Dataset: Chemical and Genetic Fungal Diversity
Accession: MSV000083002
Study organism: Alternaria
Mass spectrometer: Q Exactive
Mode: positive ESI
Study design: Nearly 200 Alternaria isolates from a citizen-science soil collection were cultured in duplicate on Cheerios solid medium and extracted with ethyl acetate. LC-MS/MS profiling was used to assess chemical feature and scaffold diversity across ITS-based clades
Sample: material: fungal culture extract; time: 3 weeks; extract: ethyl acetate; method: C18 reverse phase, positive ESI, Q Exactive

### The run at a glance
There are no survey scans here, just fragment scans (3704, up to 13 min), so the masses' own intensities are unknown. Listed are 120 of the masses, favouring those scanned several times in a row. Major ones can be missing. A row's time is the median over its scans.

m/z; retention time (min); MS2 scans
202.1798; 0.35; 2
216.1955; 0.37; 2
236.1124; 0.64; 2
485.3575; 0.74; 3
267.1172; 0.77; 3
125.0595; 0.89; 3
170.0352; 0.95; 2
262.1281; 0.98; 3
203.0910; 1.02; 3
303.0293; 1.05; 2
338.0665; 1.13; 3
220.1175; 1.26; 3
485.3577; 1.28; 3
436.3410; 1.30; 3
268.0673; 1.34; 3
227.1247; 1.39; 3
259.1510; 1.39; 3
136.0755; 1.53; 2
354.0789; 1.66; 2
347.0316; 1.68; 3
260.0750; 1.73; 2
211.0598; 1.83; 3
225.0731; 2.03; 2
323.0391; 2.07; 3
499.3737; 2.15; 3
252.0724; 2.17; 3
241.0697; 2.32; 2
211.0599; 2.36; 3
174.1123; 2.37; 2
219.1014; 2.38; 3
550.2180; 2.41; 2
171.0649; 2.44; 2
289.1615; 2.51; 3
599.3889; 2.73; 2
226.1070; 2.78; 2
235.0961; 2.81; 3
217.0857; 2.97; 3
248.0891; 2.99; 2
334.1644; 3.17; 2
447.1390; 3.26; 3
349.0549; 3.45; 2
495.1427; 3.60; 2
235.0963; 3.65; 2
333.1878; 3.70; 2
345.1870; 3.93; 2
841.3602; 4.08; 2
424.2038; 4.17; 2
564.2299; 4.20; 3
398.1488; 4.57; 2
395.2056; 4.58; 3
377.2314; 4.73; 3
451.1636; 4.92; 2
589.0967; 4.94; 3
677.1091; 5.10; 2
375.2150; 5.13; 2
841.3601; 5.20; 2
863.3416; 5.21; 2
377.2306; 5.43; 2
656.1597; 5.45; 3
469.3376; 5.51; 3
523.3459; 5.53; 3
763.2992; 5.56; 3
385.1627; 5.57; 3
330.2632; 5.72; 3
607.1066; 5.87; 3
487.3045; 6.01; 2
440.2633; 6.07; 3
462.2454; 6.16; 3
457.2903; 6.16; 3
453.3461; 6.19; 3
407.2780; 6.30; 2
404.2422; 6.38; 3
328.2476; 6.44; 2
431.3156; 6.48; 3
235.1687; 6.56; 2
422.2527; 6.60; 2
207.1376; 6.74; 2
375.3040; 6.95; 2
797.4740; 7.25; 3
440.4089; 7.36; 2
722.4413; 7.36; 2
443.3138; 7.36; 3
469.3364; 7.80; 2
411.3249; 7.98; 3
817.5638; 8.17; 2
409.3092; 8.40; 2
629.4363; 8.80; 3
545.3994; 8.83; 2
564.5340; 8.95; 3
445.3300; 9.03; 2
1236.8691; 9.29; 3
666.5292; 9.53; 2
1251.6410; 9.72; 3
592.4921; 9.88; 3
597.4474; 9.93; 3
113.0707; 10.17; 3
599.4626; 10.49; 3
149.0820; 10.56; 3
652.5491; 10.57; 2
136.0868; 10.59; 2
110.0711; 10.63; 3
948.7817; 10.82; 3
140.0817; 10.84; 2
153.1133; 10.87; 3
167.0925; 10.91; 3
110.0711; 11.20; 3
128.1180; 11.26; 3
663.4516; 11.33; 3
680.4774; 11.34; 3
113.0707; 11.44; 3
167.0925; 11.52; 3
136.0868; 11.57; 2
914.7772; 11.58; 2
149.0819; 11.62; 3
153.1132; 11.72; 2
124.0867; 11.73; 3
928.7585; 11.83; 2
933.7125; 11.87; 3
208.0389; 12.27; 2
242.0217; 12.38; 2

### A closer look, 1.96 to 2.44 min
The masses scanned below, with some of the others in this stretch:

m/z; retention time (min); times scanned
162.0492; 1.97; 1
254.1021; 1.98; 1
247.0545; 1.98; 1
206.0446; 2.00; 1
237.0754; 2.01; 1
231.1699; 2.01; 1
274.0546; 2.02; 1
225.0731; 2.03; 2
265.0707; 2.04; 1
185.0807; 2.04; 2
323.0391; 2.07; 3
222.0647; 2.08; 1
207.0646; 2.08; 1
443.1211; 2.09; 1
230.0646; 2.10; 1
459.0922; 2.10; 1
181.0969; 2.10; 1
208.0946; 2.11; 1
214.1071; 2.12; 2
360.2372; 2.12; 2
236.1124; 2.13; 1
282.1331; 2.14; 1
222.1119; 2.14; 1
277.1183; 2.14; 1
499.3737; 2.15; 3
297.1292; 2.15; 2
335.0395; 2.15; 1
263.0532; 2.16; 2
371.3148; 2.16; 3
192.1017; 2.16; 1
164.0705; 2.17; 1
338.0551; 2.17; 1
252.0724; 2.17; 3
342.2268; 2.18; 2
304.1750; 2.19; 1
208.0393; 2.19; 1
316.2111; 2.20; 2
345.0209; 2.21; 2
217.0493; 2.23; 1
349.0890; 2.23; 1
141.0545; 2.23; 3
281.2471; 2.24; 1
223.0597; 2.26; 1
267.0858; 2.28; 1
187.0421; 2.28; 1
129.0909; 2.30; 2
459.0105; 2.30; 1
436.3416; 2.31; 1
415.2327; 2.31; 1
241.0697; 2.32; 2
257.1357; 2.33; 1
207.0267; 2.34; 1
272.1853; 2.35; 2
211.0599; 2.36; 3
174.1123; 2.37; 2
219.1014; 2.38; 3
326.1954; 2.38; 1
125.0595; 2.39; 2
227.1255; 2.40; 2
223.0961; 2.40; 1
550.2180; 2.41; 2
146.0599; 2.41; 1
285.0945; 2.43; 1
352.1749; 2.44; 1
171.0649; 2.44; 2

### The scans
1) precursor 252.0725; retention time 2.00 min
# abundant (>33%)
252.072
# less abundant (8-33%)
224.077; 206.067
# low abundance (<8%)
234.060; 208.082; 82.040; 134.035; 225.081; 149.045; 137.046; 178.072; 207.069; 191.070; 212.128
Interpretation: Ion formula C9H10N5O4+; adduct and structure open. (p = 1.00)

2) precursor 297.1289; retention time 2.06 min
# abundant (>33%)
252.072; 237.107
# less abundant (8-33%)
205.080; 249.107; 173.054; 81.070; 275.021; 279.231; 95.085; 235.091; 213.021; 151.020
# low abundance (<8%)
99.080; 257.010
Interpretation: Precursor loses C2H7N to 252.072. Small ions: 99.080 C6H11O+, 95.085 C7H11+, 81.070 C6H9+.

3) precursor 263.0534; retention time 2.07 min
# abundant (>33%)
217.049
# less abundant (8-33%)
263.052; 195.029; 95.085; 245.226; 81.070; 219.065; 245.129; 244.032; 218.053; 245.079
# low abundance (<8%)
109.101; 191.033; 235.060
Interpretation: Precursor loses CO2 to 219.065. Small ions: 95.085 C7H11+, 81.070 C6H9+.

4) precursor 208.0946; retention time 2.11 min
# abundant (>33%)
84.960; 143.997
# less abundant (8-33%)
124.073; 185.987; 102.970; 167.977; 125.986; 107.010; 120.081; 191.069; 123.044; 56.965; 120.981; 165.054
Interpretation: Ion formula probably C9H15NNaO3+. Another ion of the same compound would help confirm this.

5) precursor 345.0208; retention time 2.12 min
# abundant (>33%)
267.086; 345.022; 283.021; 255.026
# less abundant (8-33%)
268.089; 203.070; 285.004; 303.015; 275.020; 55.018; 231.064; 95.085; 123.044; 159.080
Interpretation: Fragment formulas: 283.021 C13H8NaO6+, 255.026 C12H8NaO5+, 123.044 C7H7O2+, 55.018 C3H3O+. Ion formula probably C14H10NaO9+.

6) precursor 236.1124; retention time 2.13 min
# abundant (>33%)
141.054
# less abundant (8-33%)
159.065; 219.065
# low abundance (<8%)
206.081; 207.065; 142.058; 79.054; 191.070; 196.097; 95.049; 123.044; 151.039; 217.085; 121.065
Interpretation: Fragments: 159.065 C7H11O4+, 141.054 C7H9O3+. C9H18NO6+; most likely C9H14O6 as [M+NH4]+. No structure assigned. (p = 0.97)

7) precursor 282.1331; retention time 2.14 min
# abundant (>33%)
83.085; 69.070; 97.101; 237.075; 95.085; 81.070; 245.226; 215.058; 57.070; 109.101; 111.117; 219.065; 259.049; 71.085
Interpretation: Precursor loses C2H7N to 237.075. C14H20NO5+; most likely C14H16O5 as [M+NH4]+. No structure assigned. (p = 0.79).
Possible structures for C14H16O5 [M+NH4]+ (probability): ethyl 4,6-dimethoxy-3-methyl-1-benzofuran-2-carboxylate, CCOC(=O)c1oc2cc(OC)cc(OC)c2c1C (0.12); CCOC(=O)c1c(C)oc2cc(OCC)c(O)cc12 (0.08); ethyl 5,6-dimethoxy-2-methyl-1-benzofuran-3-carboxylate, CCOC(=O)c1c(C)oc2cc(OC)c(OC)cc12 (0.08); other (0.72)

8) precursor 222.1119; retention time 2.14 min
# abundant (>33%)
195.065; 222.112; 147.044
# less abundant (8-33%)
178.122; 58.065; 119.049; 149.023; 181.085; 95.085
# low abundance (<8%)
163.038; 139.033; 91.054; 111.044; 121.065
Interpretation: Precursor loses CO2 to 178.122. Peaks explained: 178.122 C11H16NO+, 147.044 C9H7O2+. Ion formula probably C12H16NO3+. (p = 0.88)

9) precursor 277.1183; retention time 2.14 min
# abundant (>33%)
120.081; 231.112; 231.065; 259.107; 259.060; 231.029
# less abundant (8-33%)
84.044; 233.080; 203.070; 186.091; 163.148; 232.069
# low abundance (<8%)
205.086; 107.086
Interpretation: Precursor loses H2O to 259.107, CH2O2 to 231.112. Fragment formulas: 259.107 C14H15N2O3+, 231.112 C13H15N2O2+, 231.065 C13H11O4+, 120.081 C8H10N+. Tentatively 3-(5-benzyl-3,6-dioxopiperazin-2-yl)propanoic acid, O=C(O)CCC1NC(=O)C(Cc2ccccc2)NC1=O or a related isomer (C14H16N2O4, [M+H]+). (p = 0.59) Class: Carboxylic acids and derivatives.

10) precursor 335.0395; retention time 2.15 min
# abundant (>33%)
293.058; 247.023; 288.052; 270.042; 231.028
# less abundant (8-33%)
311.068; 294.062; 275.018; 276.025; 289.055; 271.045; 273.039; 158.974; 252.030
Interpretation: Precursor loses C2H4O2 to 275.018. Ion formula probably C15H11O9+. A better scan would help confirm this. Some main peaks are unassigned, so the spectrum may be mixed.

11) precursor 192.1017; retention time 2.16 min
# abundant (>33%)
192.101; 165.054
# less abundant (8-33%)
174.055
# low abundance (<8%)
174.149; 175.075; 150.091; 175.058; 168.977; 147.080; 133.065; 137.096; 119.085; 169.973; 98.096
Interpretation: Ion formula C11H14NO2+; adduct and structure open. A better scan would help confirm this.

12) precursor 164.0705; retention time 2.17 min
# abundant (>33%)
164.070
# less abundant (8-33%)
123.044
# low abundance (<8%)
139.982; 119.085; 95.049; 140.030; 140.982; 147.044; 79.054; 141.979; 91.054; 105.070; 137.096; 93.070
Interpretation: Precursor loses NH3 to 147.044. Assigned product ions: 147.044 C9H7O2+, 123.044 C7H7O2+, 95.049 C6H7O+, 79.054 C6H7+. Ion formula probably C9H10NO2+. (p = 0.78)

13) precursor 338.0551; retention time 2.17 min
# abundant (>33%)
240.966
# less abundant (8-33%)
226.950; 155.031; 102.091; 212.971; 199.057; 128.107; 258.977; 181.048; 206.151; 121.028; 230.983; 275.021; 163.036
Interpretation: Likely inorganic or metal-containing ion. A better scan would help confirm this. (p = 0.78)

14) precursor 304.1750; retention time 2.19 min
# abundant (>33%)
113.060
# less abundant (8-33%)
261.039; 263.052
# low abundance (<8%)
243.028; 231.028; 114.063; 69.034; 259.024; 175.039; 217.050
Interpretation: C14H26NO6+; most likely C14H22O6 as [M+NH4]+. No structure assigned. A better scan would help confirm this. (p = 0.91).
Possible structures for C14H22O6 [M+NH4]+ (probability): C=C(C)C(=O)OCCOCCOCCOC(=O)C(=C)C (0.47); 8-[2-(2-methylprop-2-enoyloxy)ethoxy]-8-oxooctanoic acid, C=C(C)C(=O)OCCOC(=O)CCCCCCC(=O)O (0.03); C=C(C)C(=O)OC(C)OCCOC(C)OC(=O)C(=C)C (0.03); other (0.47)

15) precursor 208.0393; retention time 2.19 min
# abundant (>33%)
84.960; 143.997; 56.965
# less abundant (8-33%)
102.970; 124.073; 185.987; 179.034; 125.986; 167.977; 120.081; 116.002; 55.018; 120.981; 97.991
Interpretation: Likely inorganic or metal-containing ion. A better scan would help confirm this. (p = 0.78)

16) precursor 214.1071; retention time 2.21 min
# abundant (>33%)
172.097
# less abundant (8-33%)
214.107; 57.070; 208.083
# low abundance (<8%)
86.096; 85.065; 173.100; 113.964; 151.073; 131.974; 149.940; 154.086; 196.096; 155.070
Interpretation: Peaks explained: 172.097 C8H14NO3+, 86.096 C5H12N+, 85.065 C5H9O+, 57.070 C4H9+. Ion formula C10H16NO4+; adduct and structure open. (p = 1.00)

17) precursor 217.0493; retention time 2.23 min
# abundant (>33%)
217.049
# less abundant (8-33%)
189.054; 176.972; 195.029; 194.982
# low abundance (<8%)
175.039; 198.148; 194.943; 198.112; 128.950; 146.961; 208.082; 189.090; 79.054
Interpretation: Precursor loses CO to 189.054, C2H2O to 175.039. Fragments: 189.054 C11H9O3+, 175.039 C10H7O3+. Ion formula probably C12H9O4+.

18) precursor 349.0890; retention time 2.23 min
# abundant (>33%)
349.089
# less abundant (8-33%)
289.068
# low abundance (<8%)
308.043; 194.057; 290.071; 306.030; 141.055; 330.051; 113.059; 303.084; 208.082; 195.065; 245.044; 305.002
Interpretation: Precursor loses C2H4O2 to 289.068. Assigned product ions: 289.068 C13H14NaO6+, 141.055 C7H9O3+. Ion formula probably C15H18NaO8+. (p = 0.83)

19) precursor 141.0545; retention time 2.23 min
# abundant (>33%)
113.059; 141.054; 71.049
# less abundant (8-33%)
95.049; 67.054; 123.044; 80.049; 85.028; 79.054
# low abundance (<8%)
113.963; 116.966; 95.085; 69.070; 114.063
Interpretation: Fragment formulas: 113.059 C6H9O2+, 95.049 C6H7O+, 71.049 C4H7O+, 67.054 C5H7+. Ion formula C7H9O3+; adduct and structure open. (p = 1.00)

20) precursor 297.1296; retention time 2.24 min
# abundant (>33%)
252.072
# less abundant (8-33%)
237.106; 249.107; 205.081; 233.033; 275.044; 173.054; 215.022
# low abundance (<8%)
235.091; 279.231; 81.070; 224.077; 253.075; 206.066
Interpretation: Precursor loses C2H7N to 252.072. Small ions: 81.070 C6H9+.

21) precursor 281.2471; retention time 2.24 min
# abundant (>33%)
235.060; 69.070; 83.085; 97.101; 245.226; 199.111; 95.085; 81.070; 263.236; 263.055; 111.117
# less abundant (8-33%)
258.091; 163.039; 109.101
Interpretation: Precursor loses H2O to 263.236, 2 H2O to 245.226. Assigned product ions: 245.226 C18H29+, 97.101 C7H13+, 83.085 C6H11+, 69.070 C5H9+. Ion formula C18H33O2+; adduct and structure open. (p = 1.00) Class: Fatty Acyls.

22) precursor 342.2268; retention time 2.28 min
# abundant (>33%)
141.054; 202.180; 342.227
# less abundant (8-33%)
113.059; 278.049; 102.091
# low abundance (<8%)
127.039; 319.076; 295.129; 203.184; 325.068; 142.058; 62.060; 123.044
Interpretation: Assigned product ions: 202.180 C11H24NO2+, 141.054 C7H9O3+. Ion formula C18H32NO5+; adduct and structure open. (p = 0.94)

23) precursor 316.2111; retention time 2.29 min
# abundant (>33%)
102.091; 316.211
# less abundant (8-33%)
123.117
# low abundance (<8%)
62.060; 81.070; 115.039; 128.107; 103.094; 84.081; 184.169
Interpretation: Fragment formulas: 123.117 C9H15+, 102.091 C5H12NO+. C16H30NO5+; most likely C16H29NO5 as [M+H]+. No structure assigned. (p = 0.91). Class: Fatty Acyls.
Possible structures for C16H29NO5 [M+H]+ (probability): COC(=O)CCC(=O)OCCN1C(C)(C)CC(O)CC1(C)C (0.11); CC1(C)CC(OC(=O)CCCC(=O)O)CC(C)(C)N1CCO (in silico) (0.03); COC(=O)CCC(=O)OC1CC(C)(C)N(CCO)C(C)(C)C1 (in silico) (0.03); other (0.83)

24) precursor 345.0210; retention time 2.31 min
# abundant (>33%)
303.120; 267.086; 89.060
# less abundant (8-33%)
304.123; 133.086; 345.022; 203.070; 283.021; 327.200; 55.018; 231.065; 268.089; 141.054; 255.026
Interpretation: Peaks explained: 283.021 C13H8NaO6+, 255.026 C12H8NaO5+, 55.018 C3H3O+. Ion formula probably C14H10NaO9+. Some main peaks are unassigned, so the spectrum may be mixed.

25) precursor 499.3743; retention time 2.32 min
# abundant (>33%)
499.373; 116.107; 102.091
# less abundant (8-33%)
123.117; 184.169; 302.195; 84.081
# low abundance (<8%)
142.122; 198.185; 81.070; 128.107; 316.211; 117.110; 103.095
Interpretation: Assigned product ions: 116.107 C6H14NO+, 102.091 C5H12NO+. C27H51N2O6+; most likely C27H50N2O6 as [M+H]+. No structure assigned. (p = 0.97)

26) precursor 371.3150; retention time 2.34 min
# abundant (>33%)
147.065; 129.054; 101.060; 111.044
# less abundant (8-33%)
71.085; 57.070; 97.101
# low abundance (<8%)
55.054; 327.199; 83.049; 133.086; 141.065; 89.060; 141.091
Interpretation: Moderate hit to Di(2-ethylhexyl) adipate, CCCCC(CC)COC(=O)CCCCC(=O)OCC(CC)CCCC; C22H42O4 as [M+H]+. The formula is firmer than the structure. Class: Lipids and lipid-like molecules > Fatty Acyls.

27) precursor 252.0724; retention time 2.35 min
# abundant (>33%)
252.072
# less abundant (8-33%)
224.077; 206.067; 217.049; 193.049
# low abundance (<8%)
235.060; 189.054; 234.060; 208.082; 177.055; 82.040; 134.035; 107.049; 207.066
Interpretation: Fragment formulas: 224.077 C8H10N5O3+, 206.067 C8H8N5O2+. C9H10N5O4+; most likely C9H9N5O4 as [M+H]+. No structure assigned. (p = 0.95)

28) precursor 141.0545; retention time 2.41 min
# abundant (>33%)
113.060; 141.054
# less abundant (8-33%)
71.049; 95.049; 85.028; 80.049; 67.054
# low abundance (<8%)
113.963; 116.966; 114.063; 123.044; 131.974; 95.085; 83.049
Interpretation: Assigned ions: 123.044 C7H7O2+, 113.060 C6H9O2+, 95.049 C6H7O+, 85.028 C4H5O2+, 71.049 C4H7O+, 67.054 C5H7+. Ion formula C7H9O3+; adduct and structure open. May be an in-source fragment. (p = 1.00)

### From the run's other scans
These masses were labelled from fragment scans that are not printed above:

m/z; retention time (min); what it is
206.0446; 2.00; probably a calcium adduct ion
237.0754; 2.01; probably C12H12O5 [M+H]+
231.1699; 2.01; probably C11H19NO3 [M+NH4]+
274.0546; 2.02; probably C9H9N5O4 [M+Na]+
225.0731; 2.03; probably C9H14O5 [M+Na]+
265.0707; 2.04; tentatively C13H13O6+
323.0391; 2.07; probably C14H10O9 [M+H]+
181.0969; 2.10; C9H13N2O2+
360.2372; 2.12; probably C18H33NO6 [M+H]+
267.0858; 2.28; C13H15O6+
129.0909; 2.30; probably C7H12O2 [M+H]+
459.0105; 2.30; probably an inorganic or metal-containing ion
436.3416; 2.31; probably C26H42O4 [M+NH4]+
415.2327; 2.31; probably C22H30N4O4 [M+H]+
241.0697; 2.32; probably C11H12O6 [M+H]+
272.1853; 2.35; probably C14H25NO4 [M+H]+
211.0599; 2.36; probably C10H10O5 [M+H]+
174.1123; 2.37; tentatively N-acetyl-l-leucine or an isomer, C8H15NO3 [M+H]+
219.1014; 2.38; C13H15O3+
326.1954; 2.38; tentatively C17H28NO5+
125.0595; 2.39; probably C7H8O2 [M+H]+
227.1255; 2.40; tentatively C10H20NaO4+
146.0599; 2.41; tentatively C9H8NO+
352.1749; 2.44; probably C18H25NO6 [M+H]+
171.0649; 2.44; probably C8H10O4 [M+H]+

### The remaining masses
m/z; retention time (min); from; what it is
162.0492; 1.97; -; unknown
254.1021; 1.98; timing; probably [M+NH4]+ of the molecule that gives 237.0754 (C12H12O5)
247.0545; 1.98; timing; probably [M+2Na-H]+ of the molecule that gives 225.0731 (C9H14O5)
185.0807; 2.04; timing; probably [M+H-H2O]+ of the molecule that gives 225.0731 (C9H14O5)
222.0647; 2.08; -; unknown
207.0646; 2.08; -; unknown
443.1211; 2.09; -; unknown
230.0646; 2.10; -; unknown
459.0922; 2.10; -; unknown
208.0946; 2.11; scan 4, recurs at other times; tentatively C9H15NNaO3+ (perhaps background, or a peak's tail)
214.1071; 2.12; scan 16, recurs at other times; C10H16NO4+ (perhaps background, or a peak's tail)
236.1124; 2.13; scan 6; probably C9H14O6 [M+NH4]+
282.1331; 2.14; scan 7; probably C14H16O5 [M+NH4]+
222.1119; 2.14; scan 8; tentatively C12H16NO3+
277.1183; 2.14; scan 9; tentatively 3-(5-benzyl-3,6-dioxopiperazin-2-yl)propanoic acid or an isomer, C14H16N2O4 [M+H]+
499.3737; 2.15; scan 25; probably C27H50N2O6 [M+H]+
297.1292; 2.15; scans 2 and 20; unknown
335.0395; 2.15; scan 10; tentatively C15H11O9+ (the spectrum may be mixed)
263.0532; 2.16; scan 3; unknown
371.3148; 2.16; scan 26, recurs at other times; tentatively Di(2-ethylhexyl) adipate or an isomer, C22H42O4 [M+H]+, usually a lab contaminant (perhaps background, or a peak's tail)
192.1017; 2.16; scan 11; probably C11H14NO2+
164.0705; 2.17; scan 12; tentatively C9H10NO2+
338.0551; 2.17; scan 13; probably an inorganic or metal-containing ion
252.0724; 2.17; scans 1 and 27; probably C9H9N5O4 [M+H]+
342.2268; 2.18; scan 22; C18H32NO5+
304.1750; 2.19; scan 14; probably C14H22O6 [M+NH4]+
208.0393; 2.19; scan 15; probably an inorganic or metal-containing ion
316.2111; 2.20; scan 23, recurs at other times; probably C16H29NO5 [M+H]+ (perhaps background, or a peak's tail)
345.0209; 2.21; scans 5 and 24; tentatively C14H10NaO9+
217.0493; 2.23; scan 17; tentatively C12H9O4+
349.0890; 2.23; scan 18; tentatively C15H18NaO8+
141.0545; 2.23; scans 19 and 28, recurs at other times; C7H9O3+ (perhaps background, or a peak's tail)
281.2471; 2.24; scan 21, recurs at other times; C18H33O2+ (perhaps background, or a peak's tail)
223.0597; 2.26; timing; probably [M+H-H2O]+ of the molecule that gives 241.0697 (C11H12O6)
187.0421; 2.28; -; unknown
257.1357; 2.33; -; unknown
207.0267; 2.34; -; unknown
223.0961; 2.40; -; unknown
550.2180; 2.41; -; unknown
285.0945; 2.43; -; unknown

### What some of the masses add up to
- At 2.01 min, 2 masses probably come from one molecule, C12H12O5: 237.0754 [M+H]+ and 254.1021 [M+NH4]+.
- At 2.03 min, 3 masses probably come from one molecule, C9H14O5: 225.0731 [M+Na]+, 185.0807 [M+H-H2O]+ and 247.0545 [M+2Na-H]+.
- At 2.32 min, 2 masses probably come from one molecule, C11H12O6: 241.0697 [M+H]+ and 223.0597 [M+H-H2O]+.